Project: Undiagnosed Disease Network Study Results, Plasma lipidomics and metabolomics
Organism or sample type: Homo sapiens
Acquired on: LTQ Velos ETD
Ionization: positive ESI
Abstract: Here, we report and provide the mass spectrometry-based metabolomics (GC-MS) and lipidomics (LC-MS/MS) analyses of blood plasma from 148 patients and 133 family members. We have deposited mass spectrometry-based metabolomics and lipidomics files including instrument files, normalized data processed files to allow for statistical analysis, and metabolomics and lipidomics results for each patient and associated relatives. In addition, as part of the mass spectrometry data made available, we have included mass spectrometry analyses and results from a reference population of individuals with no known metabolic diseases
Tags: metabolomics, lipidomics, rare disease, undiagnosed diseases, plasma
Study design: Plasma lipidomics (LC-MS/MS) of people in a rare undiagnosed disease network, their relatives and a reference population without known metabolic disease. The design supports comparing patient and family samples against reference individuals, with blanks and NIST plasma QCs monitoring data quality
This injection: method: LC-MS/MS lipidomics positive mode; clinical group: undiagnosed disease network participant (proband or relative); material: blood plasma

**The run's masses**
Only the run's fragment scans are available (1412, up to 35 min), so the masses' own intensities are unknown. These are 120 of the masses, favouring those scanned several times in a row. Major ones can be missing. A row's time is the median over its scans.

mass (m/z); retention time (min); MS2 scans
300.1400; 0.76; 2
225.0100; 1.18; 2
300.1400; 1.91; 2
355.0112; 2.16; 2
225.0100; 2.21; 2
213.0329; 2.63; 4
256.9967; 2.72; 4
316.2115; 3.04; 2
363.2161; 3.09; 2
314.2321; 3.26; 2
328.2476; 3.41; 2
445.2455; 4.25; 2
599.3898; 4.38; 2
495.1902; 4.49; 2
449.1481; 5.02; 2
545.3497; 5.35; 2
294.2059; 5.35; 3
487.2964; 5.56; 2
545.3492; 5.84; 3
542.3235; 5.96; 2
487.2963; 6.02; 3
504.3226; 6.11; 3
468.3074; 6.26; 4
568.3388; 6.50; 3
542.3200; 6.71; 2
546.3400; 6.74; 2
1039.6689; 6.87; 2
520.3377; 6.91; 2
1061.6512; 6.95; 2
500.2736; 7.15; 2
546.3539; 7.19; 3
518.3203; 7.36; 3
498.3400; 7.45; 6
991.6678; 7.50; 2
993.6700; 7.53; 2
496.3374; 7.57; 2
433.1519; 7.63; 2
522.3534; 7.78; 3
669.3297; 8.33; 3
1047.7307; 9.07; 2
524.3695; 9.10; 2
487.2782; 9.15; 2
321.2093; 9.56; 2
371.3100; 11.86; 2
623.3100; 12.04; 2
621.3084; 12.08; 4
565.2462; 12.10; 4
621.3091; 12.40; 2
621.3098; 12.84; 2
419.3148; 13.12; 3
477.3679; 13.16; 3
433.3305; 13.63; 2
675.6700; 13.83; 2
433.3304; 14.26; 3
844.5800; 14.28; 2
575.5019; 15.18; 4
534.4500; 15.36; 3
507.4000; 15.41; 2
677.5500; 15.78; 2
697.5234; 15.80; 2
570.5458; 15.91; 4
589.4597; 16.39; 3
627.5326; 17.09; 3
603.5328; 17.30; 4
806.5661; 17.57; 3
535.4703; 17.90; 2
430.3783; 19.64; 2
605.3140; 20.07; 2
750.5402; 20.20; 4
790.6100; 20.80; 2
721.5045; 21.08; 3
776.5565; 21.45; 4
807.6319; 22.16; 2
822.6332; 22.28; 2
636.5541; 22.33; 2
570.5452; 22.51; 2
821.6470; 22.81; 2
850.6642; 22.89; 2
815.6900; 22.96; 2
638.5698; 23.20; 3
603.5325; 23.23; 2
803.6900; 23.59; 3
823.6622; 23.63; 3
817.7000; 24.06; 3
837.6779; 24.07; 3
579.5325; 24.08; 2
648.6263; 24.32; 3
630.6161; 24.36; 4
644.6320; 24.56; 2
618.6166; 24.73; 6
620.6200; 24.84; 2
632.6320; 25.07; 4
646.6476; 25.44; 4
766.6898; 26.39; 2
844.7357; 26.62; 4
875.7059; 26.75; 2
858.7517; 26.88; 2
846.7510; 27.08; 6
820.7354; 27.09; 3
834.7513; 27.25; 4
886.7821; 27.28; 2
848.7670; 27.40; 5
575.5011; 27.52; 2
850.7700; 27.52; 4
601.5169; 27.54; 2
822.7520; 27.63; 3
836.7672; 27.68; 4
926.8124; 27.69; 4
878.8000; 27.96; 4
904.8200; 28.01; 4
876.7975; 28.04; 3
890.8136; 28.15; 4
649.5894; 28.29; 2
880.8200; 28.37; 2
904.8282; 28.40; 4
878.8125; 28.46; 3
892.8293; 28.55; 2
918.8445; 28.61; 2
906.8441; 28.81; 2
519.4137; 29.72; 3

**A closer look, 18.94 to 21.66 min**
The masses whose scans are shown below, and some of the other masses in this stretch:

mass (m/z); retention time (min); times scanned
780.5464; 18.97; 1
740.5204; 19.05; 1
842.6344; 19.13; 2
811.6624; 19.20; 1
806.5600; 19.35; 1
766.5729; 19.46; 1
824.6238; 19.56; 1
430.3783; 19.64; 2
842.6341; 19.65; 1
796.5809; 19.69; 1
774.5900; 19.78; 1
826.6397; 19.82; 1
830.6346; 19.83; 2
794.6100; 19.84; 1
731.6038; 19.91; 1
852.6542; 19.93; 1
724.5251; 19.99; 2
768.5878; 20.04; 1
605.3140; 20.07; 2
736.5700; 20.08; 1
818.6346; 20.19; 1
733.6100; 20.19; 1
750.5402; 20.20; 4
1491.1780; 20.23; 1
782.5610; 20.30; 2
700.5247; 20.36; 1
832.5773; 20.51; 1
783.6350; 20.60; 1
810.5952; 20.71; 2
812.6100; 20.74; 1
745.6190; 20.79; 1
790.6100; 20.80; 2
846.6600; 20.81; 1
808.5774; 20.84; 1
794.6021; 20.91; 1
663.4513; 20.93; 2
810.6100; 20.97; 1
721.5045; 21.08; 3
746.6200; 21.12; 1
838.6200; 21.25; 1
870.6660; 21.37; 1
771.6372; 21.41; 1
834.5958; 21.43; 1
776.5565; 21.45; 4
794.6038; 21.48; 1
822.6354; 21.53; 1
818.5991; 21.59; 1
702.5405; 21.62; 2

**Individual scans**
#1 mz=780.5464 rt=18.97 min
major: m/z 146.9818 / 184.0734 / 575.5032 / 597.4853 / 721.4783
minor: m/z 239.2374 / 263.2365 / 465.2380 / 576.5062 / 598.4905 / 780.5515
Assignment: Ion C42H80NNaO8P+, likely [M+Na]+ of C42H80NO8P; structure open. (p = 0.83). Class: Glycerophospholipids.
Assigned peaks: 146.9818 C2H5NaO4P+ | 465.2380 C23H39NaO6P+ | 721.4783 C39H71NaO8P+ loss of C3H9N | 780.5515 precursor

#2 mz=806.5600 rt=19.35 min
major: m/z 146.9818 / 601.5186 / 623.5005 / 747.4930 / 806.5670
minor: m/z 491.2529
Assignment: Likely the lipid PC 36:3 (C44H82NO8P, [M+Na]+). (p = 0.83).
Assigned peaks: 146.9818 C2H5NaO4P+ | 747.4930 C41H73NaO8P+ loss of C3H9N | 806.5670 precursor

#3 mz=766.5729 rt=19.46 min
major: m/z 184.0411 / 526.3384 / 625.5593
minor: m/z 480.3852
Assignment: Best ion formula, uncertain: C44H81NO7P+. This scan alone may not settle the call.

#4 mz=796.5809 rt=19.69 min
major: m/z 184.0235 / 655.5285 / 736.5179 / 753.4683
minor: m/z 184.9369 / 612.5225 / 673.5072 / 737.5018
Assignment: Best ion formula, uncertain: C45H83NO8P+.
Assigned peaks: 184.0235 C7H6NO5+

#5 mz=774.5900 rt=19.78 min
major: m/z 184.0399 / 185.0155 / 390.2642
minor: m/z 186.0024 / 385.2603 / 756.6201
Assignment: Best ion formula, uncertain: C43H83NO8P+.

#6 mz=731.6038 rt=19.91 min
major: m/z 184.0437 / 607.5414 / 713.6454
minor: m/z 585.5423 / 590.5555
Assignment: Best ion formula, uncertain: C41H84N2O6P+. (p = 0.86)

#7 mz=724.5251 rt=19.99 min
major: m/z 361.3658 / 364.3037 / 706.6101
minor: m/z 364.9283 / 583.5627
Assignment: Best ion formula, uncertain: C41H75NO7P+. This scan alone may not settle the call.

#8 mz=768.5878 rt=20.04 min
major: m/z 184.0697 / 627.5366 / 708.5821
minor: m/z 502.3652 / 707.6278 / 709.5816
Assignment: Best ion formula, uncertain: C44H83NO7P+.

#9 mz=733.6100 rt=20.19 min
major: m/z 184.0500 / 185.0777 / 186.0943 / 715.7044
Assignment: Best ion formula, uncertain: C41H84N2O6P+. The selected precursor is its M+2 isotope peak. (p = 0.54)

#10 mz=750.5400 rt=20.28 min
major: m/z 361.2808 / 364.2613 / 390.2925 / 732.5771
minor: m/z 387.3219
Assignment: Best ion formula, uncertain: C43H77NO7P+. (p = 0.89) Class: Glycerophospholipids. This scan alone may not settle the call.

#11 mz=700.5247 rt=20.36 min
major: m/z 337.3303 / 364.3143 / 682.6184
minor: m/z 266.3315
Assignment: Ion C39H75NO7P+, likely [M+H]+ of C39H74NO7P; structure open. (p = 0.70) Class: Glycerophospholipids. This scan alone may not settle the call.

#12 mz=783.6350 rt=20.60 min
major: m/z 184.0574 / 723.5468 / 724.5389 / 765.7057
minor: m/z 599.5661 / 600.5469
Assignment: Best ion formula, uncertain: C45H88N2O6P+. This scan alone may not settle the call. Some main peaks are unassigned, so the spectrum may be mixed.

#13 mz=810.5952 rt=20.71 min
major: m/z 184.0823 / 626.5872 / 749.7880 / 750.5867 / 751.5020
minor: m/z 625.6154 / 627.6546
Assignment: Composition C46H85NO8P+; not identified further. This scan alone may not settle the call.

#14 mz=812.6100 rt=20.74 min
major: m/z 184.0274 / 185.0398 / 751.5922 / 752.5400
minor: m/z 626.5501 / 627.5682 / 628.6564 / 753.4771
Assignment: Best ion formula, uncertain: C46H87NO8P+. This scan alone may not settle the call. (p = 0.82).
Assigned peaks: 184.0274 C8H9O3P+•

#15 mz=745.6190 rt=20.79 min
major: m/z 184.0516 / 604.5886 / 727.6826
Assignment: Best ion formula, uncertain: C42H86N2O6P+. (p = 0.86)

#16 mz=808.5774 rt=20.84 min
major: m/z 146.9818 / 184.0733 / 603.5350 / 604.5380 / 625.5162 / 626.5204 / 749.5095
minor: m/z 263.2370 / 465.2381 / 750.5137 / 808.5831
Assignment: Best ion formula, uncertain: C44H84NNaO8P+. (p = 0.77). Class: Glycerophospholipids.
Assigned peaks: 146.9818 C2H5NaO4P+ | 465.2381 C23H39NaO6P+ | 749.5095 C41H75NaO8P+ loss of C3H9N | 808.5831 precursor

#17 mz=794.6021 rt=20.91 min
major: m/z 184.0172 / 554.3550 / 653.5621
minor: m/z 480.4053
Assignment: Best ion formula, uncertain: C46H85NO7P+.

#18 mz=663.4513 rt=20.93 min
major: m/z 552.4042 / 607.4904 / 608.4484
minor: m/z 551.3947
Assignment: Composition C42H64O4P+; not identified further. This scan alone may not settle the call. Some main peaks are unassigned, so the spectrum may be mixed.

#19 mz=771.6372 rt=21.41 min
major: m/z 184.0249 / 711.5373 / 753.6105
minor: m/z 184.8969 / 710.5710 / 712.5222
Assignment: Tentatively the lipid SM 39:2;O2 (C44H87N2O6P, [M+H]+). This scan alone may not settle the call. (p = 0.56)

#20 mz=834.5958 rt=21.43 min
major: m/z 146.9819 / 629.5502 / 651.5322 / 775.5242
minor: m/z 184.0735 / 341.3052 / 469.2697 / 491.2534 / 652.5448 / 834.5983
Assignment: Best ion formula, uncertain: C46H86NNaO8P+. (p = 0.59). Class: Glycerophospholipids.
Assigned peaks: 146.9819 C2H5NaO4P+ | 341.3052 C21H41O3+ | 491.2534 C25H41NaO6P+ | 775.5242 C43H77NaO8P+ loss of C3H9N | 834.5983 precursor

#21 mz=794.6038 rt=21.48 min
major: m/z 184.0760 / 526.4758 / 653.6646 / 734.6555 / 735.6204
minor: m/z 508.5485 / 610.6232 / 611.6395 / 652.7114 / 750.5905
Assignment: Likely the lipid PC O-38:5 (C46H84NO7P, [M+H]+).

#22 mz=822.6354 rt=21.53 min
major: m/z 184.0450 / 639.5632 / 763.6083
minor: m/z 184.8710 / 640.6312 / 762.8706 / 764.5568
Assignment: Best ion formula, uncertain: C48H89NO7P+. This scan alone may not settle the call.

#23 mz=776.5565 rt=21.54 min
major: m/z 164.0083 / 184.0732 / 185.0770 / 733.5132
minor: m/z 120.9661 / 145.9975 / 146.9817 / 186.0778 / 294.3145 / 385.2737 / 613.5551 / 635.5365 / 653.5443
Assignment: Composition C45H79NO7P+; not identified further. (p = 0.97). Class: Glycerophospholipids. This scan alone may not settle the call.
Assigned peaks: 184.0732 C5H15NO4P+ | 385.2737 C25H37O3+ | 613.5551 C41H73O3+ loss of C4H6NO4P | 733.5132 C43H74O7P+ loss of C2H5N

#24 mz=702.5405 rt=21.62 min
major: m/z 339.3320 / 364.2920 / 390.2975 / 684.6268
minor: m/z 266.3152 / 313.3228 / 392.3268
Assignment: Best ion formula, uncertain: C39H77NO7P+. This scan alone may not settle the call.

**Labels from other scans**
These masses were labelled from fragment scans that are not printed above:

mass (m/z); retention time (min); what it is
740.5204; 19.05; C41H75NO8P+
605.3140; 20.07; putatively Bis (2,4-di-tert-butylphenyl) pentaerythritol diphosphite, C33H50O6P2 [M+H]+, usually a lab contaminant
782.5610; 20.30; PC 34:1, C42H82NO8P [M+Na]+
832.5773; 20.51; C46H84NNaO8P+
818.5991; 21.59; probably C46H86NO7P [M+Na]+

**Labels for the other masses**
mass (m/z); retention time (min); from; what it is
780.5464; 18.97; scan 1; probably C42H80NO8P [M+Na]+
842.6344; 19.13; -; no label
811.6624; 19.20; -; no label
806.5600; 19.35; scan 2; likely PC 36:3, C44H82NO8P [M+Na]+
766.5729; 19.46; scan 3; tentatively C44H81NO7P+
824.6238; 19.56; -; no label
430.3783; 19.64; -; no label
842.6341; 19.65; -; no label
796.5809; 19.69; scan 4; tentatively C45H83NO8P+
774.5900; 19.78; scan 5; perhaps an isotope peak of C43H83NO8P+
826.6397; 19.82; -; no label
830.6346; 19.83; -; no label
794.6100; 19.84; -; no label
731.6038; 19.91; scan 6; tentatively C41H84N2O6P+
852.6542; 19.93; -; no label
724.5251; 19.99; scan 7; tentatively C41H75NO7P+
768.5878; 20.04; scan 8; tentatively C44H83NO7P+
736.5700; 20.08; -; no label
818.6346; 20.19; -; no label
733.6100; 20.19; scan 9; perhaps an isotope peak of C41H84N2O6P+
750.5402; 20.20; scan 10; tentatively C43H77NO7P+
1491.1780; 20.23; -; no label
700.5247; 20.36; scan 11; probably C39H74NO7P [M+H]+
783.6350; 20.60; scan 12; tentatively C45H88N2O6P+ (the spectrum may be mixed)
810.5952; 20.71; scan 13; probably C46H85NO8P+
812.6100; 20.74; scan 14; tentatively C46H87NO8P+
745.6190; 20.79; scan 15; tentatively C42H86N2O6P+
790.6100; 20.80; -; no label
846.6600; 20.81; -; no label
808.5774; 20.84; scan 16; tentatively C44H84NNaO8P+
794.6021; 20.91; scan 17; tentatively C46H85NO7P+
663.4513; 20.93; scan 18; probably C42H64O4P+ (the spectrum may be mixed)
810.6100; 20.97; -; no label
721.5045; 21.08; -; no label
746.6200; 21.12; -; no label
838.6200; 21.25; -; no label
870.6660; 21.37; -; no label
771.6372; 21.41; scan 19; tentatively SM 39:2;O2, C44H87N2O6P [M+H]+
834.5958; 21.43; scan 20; tentatively C46H86NNaO8P+
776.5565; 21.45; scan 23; probably C45H79NO7P+
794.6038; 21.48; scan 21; likely PC O-38:5, C46H84NO7P [M+H]+
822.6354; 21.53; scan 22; tentatively C48H89NO7P+
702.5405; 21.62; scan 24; tentatively C39H77NO7P+